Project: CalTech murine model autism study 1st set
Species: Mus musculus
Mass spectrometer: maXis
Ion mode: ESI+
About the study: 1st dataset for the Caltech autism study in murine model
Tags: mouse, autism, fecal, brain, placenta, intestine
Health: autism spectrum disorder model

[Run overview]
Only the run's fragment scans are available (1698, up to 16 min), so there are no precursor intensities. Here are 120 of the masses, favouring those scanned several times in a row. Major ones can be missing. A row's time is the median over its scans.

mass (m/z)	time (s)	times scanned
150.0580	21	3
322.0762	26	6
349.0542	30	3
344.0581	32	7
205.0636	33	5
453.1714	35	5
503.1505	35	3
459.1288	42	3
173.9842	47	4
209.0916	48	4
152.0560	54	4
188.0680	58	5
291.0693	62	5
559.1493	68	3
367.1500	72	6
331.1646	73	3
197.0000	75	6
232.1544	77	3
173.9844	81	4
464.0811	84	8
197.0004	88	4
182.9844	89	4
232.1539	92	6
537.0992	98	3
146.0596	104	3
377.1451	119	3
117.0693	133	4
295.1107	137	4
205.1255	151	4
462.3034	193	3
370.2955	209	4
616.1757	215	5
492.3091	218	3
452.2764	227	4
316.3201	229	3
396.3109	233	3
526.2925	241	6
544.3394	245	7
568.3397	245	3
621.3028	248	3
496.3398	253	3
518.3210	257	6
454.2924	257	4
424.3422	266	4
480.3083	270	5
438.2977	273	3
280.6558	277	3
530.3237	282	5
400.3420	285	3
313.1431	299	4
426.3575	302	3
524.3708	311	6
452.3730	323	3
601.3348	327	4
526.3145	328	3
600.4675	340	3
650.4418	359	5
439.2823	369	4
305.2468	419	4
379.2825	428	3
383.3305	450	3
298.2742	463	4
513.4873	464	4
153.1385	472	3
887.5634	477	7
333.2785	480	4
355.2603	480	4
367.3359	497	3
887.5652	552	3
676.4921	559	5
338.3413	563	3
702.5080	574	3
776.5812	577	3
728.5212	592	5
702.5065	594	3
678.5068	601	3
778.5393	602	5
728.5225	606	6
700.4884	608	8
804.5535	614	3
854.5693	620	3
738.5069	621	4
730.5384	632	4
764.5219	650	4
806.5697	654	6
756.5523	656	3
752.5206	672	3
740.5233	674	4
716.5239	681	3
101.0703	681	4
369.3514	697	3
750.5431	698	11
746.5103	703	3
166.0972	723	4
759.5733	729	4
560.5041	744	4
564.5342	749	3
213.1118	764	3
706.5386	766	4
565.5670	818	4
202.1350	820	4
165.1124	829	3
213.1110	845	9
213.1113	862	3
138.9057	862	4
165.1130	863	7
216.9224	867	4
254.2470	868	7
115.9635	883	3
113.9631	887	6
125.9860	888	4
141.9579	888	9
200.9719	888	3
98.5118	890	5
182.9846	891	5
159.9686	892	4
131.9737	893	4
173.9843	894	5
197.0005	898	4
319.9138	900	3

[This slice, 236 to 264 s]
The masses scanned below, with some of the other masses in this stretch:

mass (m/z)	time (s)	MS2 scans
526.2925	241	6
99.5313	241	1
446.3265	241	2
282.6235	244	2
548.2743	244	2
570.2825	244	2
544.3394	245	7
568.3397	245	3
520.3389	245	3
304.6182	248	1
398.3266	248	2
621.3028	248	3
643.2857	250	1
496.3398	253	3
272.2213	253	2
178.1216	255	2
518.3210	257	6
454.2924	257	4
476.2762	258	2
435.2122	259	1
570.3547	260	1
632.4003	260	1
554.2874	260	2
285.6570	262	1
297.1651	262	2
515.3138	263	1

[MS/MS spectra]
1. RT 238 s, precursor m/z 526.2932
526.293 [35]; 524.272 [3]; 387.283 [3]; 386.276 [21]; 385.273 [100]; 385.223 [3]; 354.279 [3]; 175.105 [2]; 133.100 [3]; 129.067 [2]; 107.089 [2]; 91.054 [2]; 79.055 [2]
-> LPE 22:6, C27H44NO7P, [M+H]+; lysophosphatidylethanolamine by its class-specific fragments. Double-bond position and branching are not determined.
Peak assignments:
  526.293: precursor
  385.273: C25H37O3+

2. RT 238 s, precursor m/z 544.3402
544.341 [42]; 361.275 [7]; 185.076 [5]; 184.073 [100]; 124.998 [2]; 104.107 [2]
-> lysophosphatidylcholine; LPC 20:4; C28H50NO7P; [M+H]+. The chain is known only by its carbons and double bonds.
Peak assignments:
  544.341: precursor
  184.073: C5H15NO4P+

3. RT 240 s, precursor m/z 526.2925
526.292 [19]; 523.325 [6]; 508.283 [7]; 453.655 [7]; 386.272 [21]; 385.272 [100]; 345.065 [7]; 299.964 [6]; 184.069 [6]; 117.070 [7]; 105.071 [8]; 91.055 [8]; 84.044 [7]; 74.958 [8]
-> Composition C27H45NO7P+; not identified further. Confidence 0.97. Likely class: Glycerophospholipids.
Peak assignments:
  526.292: precursor
  508.283: C27H43NO6P+
  385.272: C25H37O3+
  117.070: C9H9+
  91.055: C7H7+
  84.044: C4H6NO+

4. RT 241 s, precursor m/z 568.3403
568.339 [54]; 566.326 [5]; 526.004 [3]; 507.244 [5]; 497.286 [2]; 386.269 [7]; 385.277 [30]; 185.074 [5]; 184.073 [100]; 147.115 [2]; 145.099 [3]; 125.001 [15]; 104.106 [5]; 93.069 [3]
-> LPC 22:6, C30H50NO7P, [M+H]+; lysophosphatidylcholine by its class-specific fragments. Double-bond position and branching are not determined.
Peak assignments:
  568.339: precursor
  386.269: C24H36NO3+
  385.277: C28H35N+•
  184.073: C5H15NO4P+
  104.106: C5H14NO+

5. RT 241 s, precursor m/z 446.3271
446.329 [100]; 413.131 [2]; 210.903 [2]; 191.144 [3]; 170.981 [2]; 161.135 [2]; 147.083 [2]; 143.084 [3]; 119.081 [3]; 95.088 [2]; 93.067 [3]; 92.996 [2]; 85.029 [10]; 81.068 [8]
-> By mass alone: 119.081 C4H11N2O2+, 85.029 C4H5O2+. No formula scored well. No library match.

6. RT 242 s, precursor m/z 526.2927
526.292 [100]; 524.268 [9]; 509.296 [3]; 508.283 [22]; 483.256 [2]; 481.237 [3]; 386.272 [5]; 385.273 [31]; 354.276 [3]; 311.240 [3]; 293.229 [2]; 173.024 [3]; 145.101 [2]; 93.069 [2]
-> Fragments are those of a lysophosphatidylethanolamine. Mass fits LPE 22:6, C27H44NO7P, as [M+H]+.
Peak assignments:
  526.292: precursor
  508.283: C27H43NO6P+
  385.273: C25H37O3+
  145.101: C11H13+

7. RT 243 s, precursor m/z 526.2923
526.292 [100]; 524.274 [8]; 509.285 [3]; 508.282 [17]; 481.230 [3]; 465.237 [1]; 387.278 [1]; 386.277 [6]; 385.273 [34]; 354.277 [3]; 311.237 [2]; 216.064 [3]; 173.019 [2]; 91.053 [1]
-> lysophosphatidylethanolamine; LPE 22:6; C27H44NO7P; [M+H]+. The chain is known only by its carbons and double bonds.
Peak assignments:
  526.292: precursor
  508.282: C27H43NO6P+
  465.237: C25H38O6P+
  385.273: C25H37O3+
  311.237: C22H31O+
  216.064: C12H10NO3+

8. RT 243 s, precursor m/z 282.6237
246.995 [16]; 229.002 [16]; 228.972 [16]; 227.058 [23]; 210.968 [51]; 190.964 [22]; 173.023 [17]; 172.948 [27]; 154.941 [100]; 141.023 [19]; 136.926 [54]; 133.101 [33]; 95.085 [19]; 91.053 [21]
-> No formula scored well. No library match.

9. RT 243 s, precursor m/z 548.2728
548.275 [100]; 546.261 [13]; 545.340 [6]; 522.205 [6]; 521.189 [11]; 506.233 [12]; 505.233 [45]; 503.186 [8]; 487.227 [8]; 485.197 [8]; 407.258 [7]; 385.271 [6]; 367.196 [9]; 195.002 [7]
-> Elutes with scan 1, and together they fit one molecule, C27H44NO7P, as [M+H]+ there and [M+Na]+ here. The ion is then C27H44NNaO7P+.

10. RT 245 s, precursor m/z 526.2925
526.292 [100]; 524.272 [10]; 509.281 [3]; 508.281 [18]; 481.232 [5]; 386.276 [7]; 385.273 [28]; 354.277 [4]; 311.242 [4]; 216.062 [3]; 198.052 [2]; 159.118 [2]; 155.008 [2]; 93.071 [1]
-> Level 3: LPE 22:6 | C27H44NO7P | [M+H]+. Double-bond position and branching are not determined.
Peak assignments:
  526.292: precursor
  508.281: C27H43NO6P+
  481.232: C25H38O7P+
  385.273: C25H37O3+
  216.062: C5H15NO6P+
  198.052: C5H13NO5P+

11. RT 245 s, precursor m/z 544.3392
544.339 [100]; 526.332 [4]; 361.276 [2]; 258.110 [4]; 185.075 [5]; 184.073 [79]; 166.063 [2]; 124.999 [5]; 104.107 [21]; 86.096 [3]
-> [M+H]+ of LPC 20:4, C28H50NO7P (rule-based lipid annotation). The chain is known only by its carbons and double bonds.
Peak assignments:
  544.339: precursor
  258.110: C8H21NO6P+
  184.073: C5H15NO4P+
  124.999: C2H6O4P+
  104.107: C5H14NO+
  86.096: C5H12N+

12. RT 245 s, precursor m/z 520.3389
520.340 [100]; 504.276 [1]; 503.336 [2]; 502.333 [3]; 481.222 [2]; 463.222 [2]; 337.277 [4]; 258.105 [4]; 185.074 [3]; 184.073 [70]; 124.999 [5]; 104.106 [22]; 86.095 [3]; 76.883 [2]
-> [M+H]+ of LPC 18:2, C26H50NO7P (rule-based lipid annotation).
Peak assignments:
  520.340: precursor
  184.073: C5H15NO4P+
  124.999: C2H6O4P+
  104.106: C5H14NO+

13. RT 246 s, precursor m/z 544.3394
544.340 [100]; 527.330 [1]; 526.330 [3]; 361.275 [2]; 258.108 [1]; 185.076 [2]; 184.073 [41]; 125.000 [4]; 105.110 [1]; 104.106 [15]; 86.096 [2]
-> lysophosphatidylcholine; LPC 20:4; C28H50NO7P; [M+H]+. Double-bond position and branching are not determined.
Peak assignments:
  544.340: precursor
  526.330: C28H49NO6P+
  184.073: C5H15NO4P+
  125.000: C2H6O4P+
  104.106: C5H14NO+

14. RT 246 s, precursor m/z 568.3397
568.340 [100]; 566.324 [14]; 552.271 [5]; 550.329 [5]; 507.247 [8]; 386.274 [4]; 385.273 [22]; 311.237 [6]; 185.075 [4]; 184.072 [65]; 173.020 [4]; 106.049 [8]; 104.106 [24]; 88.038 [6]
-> [M+H]+ of LPC 22:6, C30H50NO7P (rule-based lipid annotation).
Peak assignments:
  568.340: precursor
  550.329: C30H49NO6P+
  385.273: C25H37O3+
  311.237: C22H31O+
  184.072: C5H15NO4P+
  173.020: C3H10O6P+
  106.049: C3H8NO3+
  104.106: C5H14NO+
  88.038: C3H6NO2+

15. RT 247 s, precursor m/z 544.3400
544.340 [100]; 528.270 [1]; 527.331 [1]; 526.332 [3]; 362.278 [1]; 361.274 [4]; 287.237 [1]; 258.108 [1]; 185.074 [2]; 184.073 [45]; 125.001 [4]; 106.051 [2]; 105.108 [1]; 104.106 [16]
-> lysophosphatidylcholine; LPC 20:4; C28H50NO7P; [M+H]+.
Peak assignments:
  544.340: precursor
  361.274: C23H37O3+
  184.073: C5H15NO4P+
  104.106: C5H14NO+

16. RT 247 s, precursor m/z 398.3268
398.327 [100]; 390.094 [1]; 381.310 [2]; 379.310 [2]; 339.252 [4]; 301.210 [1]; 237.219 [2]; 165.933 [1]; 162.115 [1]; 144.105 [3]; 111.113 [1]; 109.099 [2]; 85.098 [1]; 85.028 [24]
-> Composition C23H44NO4+; not identified further. Confidence 0.99. Likely class: Fatty Acyls.
Peak assignments:
  398.327: precursor
  339.252: C20H35O4+
  85.028: C4H5O2+

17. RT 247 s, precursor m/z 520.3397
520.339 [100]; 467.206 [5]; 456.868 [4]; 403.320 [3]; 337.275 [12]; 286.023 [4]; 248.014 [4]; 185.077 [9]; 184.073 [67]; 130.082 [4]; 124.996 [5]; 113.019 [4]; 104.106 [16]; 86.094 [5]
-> Fragments are those of a lysophosphatidylcholine. Mass fits LPC 18:2, C26H50NO7P, as [M+H]+. Double-bond position and branching are not determined.
Peak assignments:
  520.339: precursor
  337.275: C24H35N+•
  184.073: C5H15NO4P+
  104.106: C5H14NO+

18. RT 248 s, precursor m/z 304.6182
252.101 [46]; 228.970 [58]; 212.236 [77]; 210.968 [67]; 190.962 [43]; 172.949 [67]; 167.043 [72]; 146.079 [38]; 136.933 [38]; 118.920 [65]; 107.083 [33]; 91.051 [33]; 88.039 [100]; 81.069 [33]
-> By mass alone: 88.039 C3H6NO2+, 81.069 C6H9+. No formula scored well. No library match.

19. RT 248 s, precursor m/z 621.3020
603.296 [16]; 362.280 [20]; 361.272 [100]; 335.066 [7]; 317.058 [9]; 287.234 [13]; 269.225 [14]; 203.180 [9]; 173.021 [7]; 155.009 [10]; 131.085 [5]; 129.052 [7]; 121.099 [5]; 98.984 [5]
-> Likely the lipid LPI 20:4 (C29H49O12P, [M+H]+). Confidence 0.85.
Peak assignments:
  362.280: C23H38O3+•
  361.272: C23H37O3+
  335.066: C16H16O6P+
  269.225: C20H29+
  173.021: C3H10O6P+
  131.085: C10H11+
  98.984: H4O4P+

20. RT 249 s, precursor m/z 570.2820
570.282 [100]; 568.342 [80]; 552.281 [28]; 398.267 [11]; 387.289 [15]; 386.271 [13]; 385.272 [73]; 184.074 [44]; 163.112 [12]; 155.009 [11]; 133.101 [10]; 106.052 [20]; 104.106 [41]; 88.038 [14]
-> Composition C28H45NO9P+; not identified further. Confidence 0.93. Likely class: Glycerophospholipids. A better scan would help confirm this.
Peak assignments:
  570.282: precursor
  387.289: C25H39O3+
  385.272: C25H37O3+
  163.112: C11H15O+
  133.101: C10H13+
  104.106: C5H14NO+
  88.038: C3H6NO2+

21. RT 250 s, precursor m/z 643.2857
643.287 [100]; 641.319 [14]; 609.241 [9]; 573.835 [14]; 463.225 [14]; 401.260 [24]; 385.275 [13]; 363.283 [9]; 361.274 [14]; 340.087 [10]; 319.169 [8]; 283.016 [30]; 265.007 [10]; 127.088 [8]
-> Comes out with scan 19, and together they fit one molecule, C29H49O12P, as [M+H]+ there and [M+Na]+ here. That would make the ion C29H49NaO12P+.

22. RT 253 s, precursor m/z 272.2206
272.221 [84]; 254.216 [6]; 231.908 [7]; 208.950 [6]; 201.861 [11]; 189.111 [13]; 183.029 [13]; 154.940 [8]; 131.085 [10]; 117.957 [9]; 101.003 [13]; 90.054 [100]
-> [M+H]+ of C15H29NO3; a weak lead is N-Dodecanoyl-N-methylglycine, CCCCCCCCCCCC(=O)N(C)CC(=O)O or something close to it. Confidence 0.59. Likely class: Carboxylic acids and derivatives. A better scan would help confirm this.
Peak assignments:
  272.221: precursor
  131.085: C10H11+
  90.054: C3H8NO2+

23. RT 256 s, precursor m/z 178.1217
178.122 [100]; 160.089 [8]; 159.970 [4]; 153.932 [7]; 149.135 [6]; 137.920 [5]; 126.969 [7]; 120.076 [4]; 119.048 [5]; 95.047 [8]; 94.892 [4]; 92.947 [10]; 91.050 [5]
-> Composition C11H16NO+; not identified further. A better scan would help confirm this.

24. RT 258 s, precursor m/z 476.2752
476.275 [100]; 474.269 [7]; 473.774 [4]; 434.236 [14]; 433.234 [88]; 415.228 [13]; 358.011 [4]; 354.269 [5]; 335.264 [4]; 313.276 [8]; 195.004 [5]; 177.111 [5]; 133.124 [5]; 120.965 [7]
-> Composition C21H44NNaO7P+; not identified further. A better scan would help confirm this.

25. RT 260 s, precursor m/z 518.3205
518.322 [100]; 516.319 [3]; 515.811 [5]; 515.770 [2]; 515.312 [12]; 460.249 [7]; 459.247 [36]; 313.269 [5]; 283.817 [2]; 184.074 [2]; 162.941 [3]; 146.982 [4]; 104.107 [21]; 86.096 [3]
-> Likely the lipid LPC 16:0 (C24H50NO7P, [M+Na]+). Confidence 0.86.
Peak assignments:
  518.322: precursor
  459.247: C21H41NaO7P+
  104.107: C5H14NO+
  86.096: C5H12N+

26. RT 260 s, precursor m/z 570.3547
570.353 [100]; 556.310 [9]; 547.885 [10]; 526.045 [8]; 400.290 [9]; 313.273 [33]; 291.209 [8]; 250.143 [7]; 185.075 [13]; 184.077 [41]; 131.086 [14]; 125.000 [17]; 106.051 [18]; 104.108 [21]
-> Ion formula probably C30H53NO7P+.

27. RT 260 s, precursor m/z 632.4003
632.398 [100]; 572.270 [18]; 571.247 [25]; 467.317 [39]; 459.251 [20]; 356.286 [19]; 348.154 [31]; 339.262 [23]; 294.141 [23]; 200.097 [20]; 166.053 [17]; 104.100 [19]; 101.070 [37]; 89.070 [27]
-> By mass alone: 101.070 C4H9N2O+. No formula scored well. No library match.

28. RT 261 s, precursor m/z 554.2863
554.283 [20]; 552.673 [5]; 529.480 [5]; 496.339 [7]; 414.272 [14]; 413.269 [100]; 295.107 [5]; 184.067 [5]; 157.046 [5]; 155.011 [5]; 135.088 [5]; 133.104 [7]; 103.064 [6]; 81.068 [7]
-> Tentative formulas, best first: C25H45N3NaO7S+, score 0.09. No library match.

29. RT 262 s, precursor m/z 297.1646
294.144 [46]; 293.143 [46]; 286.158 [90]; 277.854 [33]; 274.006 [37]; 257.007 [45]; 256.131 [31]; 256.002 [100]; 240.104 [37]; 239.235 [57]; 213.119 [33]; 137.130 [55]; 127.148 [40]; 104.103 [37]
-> By mass alone: 127.148 C9H19+. No formula scored well. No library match.

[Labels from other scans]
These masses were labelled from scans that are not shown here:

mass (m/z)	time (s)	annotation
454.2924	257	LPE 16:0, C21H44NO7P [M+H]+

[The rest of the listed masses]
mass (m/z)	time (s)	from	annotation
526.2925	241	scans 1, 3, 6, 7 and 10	LPE 22:6, C27H44NO7P [M+H]+
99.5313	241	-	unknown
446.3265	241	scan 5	unknown
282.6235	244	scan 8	unknown
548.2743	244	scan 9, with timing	probably [M+Na]+ of the molecule that gives 526.2925 (LPE 22:6)
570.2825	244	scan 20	probably C28H45NO9P+
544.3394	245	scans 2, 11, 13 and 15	LPC 20:4, C28H50NO7P [M+H]+
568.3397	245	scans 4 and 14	LPC 22:6, C30H50NO7P [M+H]+
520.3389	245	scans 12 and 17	LPC 18:2, C26H50NO7P [M+H]+
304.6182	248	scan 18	unknown
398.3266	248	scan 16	C23H44NO4+
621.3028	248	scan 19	likely LPI 20:4, C29H49O12P [M+H]+
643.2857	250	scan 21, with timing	probably [M+Na]+ of the molecule that gives 621.3028 (likely LPI 20:4)
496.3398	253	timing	probably [M+H]+ of the molecule that gives 518.3210 (likely LPC 16:0)
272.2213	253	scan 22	tentatively N-Dodecanoyl-N-methylglycine or an isomer, C15H29NO3 [M+H]+, usually a lab contaminant
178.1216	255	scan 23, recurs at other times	probably C11H16NO+ (perhaps background, or a peak's tail)
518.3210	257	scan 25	likely LPC 16:0, C24H50NO7P [M+Na]+
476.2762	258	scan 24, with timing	probably [M+Na]+ of the molecule that gives 454.2924 (LPE 16:0)
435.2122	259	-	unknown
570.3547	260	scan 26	tentatively C30H53NO7P+
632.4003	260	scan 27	unknown
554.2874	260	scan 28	unknown
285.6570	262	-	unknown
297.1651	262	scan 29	unknown
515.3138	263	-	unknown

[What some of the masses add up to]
- At 241 s, 2 masses probably come from one molecule, LPE 22:6 (C27H44NO7P): 526.2925 [M+H]+ and 548.2743 [M+Na]+.
- At 248 s, 2 masses probably come from one molecule, likely LPI 20:4 (C29H49O12P): 621.3028 [M+H]+ and 643.2857 [M+Na]+.
- At 257 s, 2 masses probably come from one molecule, likely LPC 16:0 (C24H50NO7P): 518.3210 [M+Na]+ and 496.3398 [M+H]+.
- At 257 s, 2 masses probably come from one molecule, LPE 16:0 (C21H44NO7P): 454.2924 [M+H]+ and 476.2762 [M+Na]+.